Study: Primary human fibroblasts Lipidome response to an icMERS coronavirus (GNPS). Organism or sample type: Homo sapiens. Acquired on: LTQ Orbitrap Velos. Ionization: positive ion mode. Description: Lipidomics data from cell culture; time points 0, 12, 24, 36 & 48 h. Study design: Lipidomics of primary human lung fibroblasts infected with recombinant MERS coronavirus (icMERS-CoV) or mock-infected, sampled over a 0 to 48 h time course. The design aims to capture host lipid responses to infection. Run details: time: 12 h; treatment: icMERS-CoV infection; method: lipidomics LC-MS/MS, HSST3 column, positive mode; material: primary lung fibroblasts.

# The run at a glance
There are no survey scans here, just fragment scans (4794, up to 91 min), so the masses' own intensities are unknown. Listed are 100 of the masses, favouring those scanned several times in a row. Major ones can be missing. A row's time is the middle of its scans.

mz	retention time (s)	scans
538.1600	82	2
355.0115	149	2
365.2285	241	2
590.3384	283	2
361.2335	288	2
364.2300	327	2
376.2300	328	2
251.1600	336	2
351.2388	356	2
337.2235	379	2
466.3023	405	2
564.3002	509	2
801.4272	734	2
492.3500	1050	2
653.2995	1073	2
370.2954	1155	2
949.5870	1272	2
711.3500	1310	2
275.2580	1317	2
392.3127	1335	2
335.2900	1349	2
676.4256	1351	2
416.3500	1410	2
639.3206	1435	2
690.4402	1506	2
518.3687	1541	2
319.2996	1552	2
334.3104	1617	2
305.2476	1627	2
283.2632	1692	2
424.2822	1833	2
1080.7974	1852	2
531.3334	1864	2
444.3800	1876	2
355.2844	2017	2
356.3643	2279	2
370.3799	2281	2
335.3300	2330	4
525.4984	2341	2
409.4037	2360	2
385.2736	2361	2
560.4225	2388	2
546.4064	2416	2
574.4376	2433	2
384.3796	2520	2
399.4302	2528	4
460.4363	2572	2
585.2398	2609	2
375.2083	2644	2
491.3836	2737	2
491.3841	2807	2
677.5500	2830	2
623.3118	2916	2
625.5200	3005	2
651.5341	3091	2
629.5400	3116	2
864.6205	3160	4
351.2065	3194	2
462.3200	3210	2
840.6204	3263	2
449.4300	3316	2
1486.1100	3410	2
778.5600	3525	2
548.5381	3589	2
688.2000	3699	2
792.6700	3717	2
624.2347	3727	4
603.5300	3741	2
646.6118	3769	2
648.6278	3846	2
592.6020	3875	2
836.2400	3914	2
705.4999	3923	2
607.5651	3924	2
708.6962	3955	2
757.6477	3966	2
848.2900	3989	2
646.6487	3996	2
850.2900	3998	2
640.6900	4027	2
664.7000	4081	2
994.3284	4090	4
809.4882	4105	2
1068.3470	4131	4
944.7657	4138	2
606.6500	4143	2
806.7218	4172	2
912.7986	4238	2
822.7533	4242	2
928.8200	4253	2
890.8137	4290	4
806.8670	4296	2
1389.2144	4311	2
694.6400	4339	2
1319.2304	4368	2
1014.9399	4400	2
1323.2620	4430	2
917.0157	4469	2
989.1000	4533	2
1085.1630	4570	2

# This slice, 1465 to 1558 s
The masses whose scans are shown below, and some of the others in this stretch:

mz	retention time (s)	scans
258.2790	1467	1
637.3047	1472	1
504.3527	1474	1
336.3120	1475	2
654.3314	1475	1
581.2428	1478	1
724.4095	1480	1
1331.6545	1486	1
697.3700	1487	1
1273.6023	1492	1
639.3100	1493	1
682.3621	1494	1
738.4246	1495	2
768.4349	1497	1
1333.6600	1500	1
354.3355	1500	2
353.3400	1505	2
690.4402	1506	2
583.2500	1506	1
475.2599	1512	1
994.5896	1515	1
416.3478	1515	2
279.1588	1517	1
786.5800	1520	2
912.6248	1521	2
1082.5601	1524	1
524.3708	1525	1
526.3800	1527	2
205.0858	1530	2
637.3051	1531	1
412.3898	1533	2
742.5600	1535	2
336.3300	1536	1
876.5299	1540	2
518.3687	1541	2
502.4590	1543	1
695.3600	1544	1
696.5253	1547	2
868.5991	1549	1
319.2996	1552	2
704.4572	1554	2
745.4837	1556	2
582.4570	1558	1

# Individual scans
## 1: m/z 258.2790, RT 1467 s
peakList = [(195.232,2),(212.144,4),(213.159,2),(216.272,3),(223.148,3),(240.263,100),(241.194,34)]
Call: Best ion formula, uncertain: C16H36NO+.

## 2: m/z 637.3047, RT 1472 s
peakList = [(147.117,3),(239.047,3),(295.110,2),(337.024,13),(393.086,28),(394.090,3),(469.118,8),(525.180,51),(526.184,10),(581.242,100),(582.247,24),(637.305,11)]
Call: Best ion formula, uncertain: C33H51O8P2+.
Assigned peaks:
  m/z 637.305 C33H51O8P2+ precursor
  m/z 581.242 C29H43O8P2+
  m/z 525.180 C25H35O8P2+
  m/z 469.118 C21H27O8P2+
  m/z 393.086 C15H23O8P2+

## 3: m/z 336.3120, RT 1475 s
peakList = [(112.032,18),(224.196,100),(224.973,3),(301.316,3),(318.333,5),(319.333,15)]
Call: The ion is C19H38N5+. A better scan would help confirm this. Some main peaks are unassigned, so the spectrum may be mixed.

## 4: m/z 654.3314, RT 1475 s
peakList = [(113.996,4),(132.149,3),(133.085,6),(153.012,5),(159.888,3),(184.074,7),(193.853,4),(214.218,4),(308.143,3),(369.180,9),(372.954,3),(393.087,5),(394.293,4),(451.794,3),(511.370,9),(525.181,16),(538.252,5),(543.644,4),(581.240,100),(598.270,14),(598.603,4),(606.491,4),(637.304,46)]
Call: Best ion formula, uncertain: C33H54NO8P2+.
Assigned peaks:
  m/z 637.304 C33H51O8P2+
  m/z 598.270 C29H46NO8P2+
  m/z 581.240 C29H43O8P2+
  m/z 525.181 C25H35O8P2+
  m/z 394.293 C23H40NO4+
  m/z 393.087 C15H23O8P2+
  m/z 369.180 C19H30O5P+
Possible structures for C33H50O8P2 [M+NH4]+ (probability):
  CC(C)(C)c1ccc(OP2(=O)OCC3(CO2)COP(=O)(Oc2ccc(C(C)(C)C)cc2C(C)(C)C)OC3)c(C(C)(C)C)c1 (17%)
  not listed (83%)

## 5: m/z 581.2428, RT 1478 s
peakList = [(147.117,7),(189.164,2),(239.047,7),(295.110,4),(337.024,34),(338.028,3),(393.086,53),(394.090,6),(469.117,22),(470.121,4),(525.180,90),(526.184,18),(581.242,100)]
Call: Neutral losses: C4H8 to 525.180. Low-mass fragments fit 147.117 C11H15+.

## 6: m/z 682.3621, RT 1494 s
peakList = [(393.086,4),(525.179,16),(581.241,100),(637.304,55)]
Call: Neutral losses: C2H7N to 637.304. Tentative formulas, best first: C31H56NO15+, score 0.40.

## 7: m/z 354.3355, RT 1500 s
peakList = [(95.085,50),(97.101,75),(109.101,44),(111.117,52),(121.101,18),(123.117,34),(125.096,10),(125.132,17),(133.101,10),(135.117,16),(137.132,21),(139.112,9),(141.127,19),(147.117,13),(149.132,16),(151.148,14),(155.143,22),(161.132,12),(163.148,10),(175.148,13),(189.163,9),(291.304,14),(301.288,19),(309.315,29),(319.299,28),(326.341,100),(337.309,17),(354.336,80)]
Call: The ion is C22H44NO2+.
Assigned peaks:
  m/z 354.336 C22H44NO2+ precursor
  m/z 337.309 C22H41O2+
  m/z 326.341 C21H44NO+
  m/z 319.299 C22H39O+
  m/z 309.315 C21H41O+
  m/z 301.288 C22H37+
  m/z 291.304 C21H39+
  m/z 189.163 C14H21+
  m/z 175.148 C13H19+
  m/z 163.148 C12H19+
  m/z 161.132 C12H17+
  m/z 155.143 C10H19O+
  m/z 151.148 C11H19+
  m/z 149.132 C11H17+
  m/z 147.117 C11H15+
  m/z 141.127 C9H17O+
  m/z 139.112 C9H15O+
  m/z 137.132 C10H17+
  m/z 135.117 C10H15+
  m/z 133.101 C10H13+
  m/z 125.132 C9H17+
  m/z 125.096 C8H13O+
  m/z 123.117 C9H15+
  m/z 121.101 C9H13+
  m/z 111.117 C8H15+
  m/z 109.101 C8H13+
  m/z 97.101 C7H13+
  m/z 95.085 C7H11+

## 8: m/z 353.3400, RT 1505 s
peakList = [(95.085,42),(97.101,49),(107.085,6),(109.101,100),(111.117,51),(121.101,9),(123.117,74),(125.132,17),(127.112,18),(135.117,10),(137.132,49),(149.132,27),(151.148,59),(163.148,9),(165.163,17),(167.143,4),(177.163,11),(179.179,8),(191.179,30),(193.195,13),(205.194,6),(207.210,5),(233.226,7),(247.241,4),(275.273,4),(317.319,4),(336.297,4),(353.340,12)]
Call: Ion C23H45O2+, likely [M+H]+ of C23H44O2; structure open.
Assigned peaks:
  m/z 353.340 C23H45O2+ precursor
  m/z 317.319 C23H41+
  m/z 275.273 C20H35+
  m/z 207.210 C15H27+
  m/z 193.195 C14H25+
  m/z 191.179 C14H23+
  m/z 179.179 C13H23+
  m/z 177.163 C13H21+
  m/z 165.163 C12H21+
  m/z 163.148 C12H19+
  m/z 151.148 C11H19+
  m/z 149.132 C11H17+
  m/z 137.132 C10H17+
  m/z 135.117 C10H15+
  m/z 127.112 C8H15O+
  m/z 125.132 C9H17+
  m/z 123.117 C9H15+
  m/z 121.101 C9H13+
  m/z 111.117 C8H15+
  m/z 109.101 C8H13+
  m/z 107.085 C8H11+
  m/z 97.101 C7H13+
  m/z 95.085 C7H11+

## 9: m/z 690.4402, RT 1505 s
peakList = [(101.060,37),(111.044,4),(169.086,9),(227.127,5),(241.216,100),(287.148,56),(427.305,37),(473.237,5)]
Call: Tentative formulas, best first: C35H64NO12+, score 0.20.

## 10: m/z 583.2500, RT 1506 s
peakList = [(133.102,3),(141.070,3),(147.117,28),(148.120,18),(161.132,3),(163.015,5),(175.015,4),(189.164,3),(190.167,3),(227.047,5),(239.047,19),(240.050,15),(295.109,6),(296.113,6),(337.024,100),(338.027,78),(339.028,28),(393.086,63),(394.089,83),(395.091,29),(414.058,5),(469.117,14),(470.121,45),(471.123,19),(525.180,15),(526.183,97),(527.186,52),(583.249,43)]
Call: Neutral losses: C4H8 to 527.186. Low-mass fragments fit 147.117 C11H15+.

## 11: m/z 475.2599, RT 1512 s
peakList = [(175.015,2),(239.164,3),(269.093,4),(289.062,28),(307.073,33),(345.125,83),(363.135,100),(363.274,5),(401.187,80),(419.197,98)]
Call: Neutral losses: C4H8 to 419.197. Tentative formulas, best first: C27H40O5P+, score 0.43; C29H35N2O4+, score 0.20.

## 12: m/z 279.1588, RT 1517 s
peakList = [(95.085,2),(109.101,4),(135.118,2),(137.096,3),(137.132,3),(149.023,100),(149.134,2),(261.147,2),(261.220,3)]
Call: Level 3: C16H22O4 | [M+H]+ | Dibutyl phthalate or isomer | CCCCOC(=O)c1ccccc1C(=O)OCCCC.
Assigned peaks:
  m/z 149.023 C8H5O3+
  m/z 137.132 C10H17+
  m/z 137.096 C9H13O+
  m/z 135.118 C10H15+
  m/z 109.101 C8H13+
  m/z 95.085 C7H11+

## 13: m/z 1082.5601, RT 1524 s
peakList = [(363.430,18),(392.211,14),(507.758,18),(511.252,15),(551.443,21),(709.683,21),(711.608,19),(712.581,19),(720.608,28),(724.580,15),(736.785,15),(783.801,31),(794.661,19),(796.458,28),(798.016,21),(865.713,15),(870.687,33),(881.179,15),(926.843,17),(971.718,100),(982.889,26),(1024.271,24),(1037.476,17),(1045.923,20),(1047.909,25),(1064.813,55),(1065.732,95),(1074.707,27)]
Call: Best ion formula, uncertain: C51H86NO23+. The selected precursor is its M+2 isotope peak.

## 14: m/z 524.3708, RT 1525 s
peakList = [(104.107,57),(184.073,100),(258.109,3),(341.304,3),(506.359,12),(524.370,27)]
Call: Level 3: LPC 18:0 | C26H54NO7P | [M+H]+. The spectrum gives chain length, not branching or attachment site.
Assigned peaks:
  m/z 524.370 C26H55NO7P+ precursor
  m/z 506.359 C26H53NO6P+
  m/z 184.073 C5H15NO4P+
  m/z 104.107 C5H14NO+

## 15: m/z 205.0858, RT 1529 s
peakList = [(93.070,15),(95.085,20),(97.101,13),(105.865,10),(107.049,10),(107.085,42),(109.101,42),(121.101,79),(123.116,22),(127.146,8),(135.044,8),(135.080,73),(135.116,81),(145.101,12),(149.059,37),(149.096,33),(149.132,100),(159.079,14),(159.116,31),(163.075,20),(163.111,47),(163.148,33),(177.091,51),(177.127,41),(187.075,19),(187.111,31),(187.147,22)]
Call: The ion is C12H13O3+.

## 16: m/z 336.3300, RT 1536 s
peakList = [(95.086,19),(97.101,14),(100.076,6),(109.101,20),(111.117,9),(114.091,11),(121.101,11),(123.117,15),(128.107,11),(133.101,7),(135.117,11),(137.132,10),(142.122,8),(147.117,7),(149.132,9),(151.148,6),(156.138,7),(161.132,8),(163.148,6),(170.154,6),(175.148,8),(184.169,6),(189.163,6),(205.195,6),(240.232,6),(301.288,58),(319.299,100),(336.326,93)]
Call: Low-mass fragments fit 135.117 C10H15+, 133.101 C10H13+, 123.117 C9H15+, 121.101 C9H13+, 111.117 C8H15+, 109.101 C8H13+, 97.101 C7H13+, 95.086 C7H11+.

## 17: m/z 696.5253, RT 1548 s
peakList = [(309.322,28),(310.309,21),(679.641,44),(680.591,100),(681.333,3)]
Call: The ion is C36H74NO11+. A better scan would help confirm this. Some main peaks are unassigned, so the spectrum may be mixed.

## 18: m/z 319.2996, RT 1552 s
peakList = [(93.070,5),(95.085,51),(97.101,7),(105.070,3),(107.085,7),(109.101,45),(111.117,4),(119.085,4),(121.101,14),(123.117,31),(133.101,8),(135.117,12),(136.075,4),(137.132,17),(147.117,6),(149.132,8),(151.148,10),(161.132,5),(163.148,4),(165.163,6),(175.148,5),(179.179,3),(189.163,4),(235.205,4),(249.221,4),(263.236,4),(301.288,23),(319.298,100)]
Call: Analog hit: FA 18:2 | [M+H-H2O]+ | delta +56.0626 | +C4H8. (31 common, 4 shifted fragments) Ion formula C22H39O+. Likely change: C4H8 more (longer chain).
Assigned peaks:
  m/z 319.298 C22H39O+ precursor
  m/z 301.288 C22H37+
  m/z 263.236 C18H31O+
  m/z 189.163 C14H21+
  m/z 179.179 C13H23+
  m/z 175.148 C13H19+
  m/z 165.163 C12H21+
  m/z 163.148 C12H19+
  m/z 161.132 C12H17+
  m/z 151.148 C11H19+
  m/z 149.132 C11H17+
  m/z 147.117 C11H15+
  m/z 137.132 C10H17+
  m/z 135.117 C10H15+
  m/z 133.101 C10H13+
  m/z 123.117 C9H15+
  m/z 121.101 C9H13+
  m/z 119.085 C9H11+
  m/z 111.117 C8H15+
  m/z 109.101 C8H13+
  m/z 107.085 C8H11+
  m/z 105.070 C8H9+
  m/z 97.101 C7H13+
  m/z 95.085 C7H11+
  m/z 93.070 C7H9+

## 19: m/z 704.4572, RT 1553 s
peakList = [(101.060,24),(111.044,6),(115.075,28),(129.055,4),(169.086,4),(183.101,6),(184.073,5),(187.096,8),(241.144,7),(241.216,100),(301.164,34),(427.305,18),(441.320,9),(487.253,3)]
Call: Ion C36H66NO12+, likely [M+NH4]+ of C36H62O12; structure open.
Assigned peaks:
  m/z 441.320 C25H45O6+
  m/z 427.305 C24H43O6+
  m/z 301.164 C15H25O6+
  m/z 241.216 C15H29O2+
  m/z 241.144 C13H21O4+
  m/z 187.096 C9H15O4+
  m/z 183.101 C10H15O3+
  m/z 169.086 C9H13O3+
  m/z 115.075 C6H11O2+
  m/z 111.044 C6H7O2+
  m/z 101.060 C5H9O2+

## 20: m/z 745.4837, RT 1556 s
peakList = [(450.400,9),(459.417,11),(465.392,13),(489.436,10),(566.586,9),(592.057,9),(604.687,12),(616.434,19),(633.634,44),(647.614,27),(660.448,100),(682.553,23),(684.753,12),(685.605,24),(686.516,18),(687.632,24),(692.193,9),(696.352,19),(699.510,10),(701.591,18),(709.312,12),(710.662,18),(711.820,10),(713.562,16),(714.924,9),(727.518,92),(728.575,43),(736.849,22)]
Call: Best ion formula, uncertain: C38H69N2O12+. This ion alone may not settle the call.

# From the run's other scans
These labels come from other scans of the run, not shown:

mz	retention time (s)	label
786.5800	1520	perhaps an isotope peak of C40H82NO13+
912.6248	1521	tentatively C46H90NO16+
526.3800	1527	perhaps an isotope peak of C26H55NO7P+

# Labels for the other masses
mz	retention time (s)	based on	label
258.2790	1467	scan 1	tentatively C16H36NO+
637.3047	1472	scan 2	tentatively C33H51O8P2+
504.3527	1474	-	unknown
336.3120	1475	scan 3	probably C19H38N5+ (the spectrum may be mixed)
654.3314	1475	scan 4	tentatively C33H54NO8P2+
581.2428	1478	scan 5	unknown
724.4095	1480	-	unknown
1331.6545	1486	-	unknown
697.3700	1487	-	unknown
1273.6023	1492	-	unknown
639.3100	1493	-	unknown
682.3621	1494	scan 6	unknown
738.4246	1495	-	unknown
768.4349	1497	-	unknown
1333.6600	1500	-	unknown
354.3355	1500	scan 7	C22H44NO2+
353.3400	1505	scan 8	probably C23H44O2 [M+H]+
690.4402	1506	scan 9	unknown
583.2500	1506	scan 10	unknown
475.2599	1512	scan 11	unknown
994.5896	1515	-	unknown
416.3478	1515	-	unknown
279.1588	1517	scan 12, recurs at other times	tentatively Dibutyl phthalate or an isomer, C16H22O4 [M+H]+, usually a lab contaminant (perhaps background, or a peak's tail)
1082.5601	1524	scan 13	perhaps an isotope peak of C51H86NO23+
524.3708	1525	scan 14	LPC 18:0, C26H54NO7P [M+H]+
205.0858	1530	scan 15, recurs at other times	probably C12H13O3+ (perhaps background, or a peak's tail)
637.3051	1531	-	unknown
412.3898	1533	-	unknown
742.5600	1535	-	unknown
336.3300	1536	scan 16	unknown
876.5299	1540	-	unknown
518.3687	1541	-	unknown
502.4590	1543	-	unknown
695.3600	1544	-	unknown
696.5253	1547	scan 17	probably C36H74NO11+ (the spectrum may be mixed)
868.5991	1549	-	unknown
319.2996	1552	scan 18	C22H39O+
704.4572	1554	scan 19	probably C36H62O12 [M+NH4]+
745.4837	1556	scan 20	tentatively C38H69N2O12+
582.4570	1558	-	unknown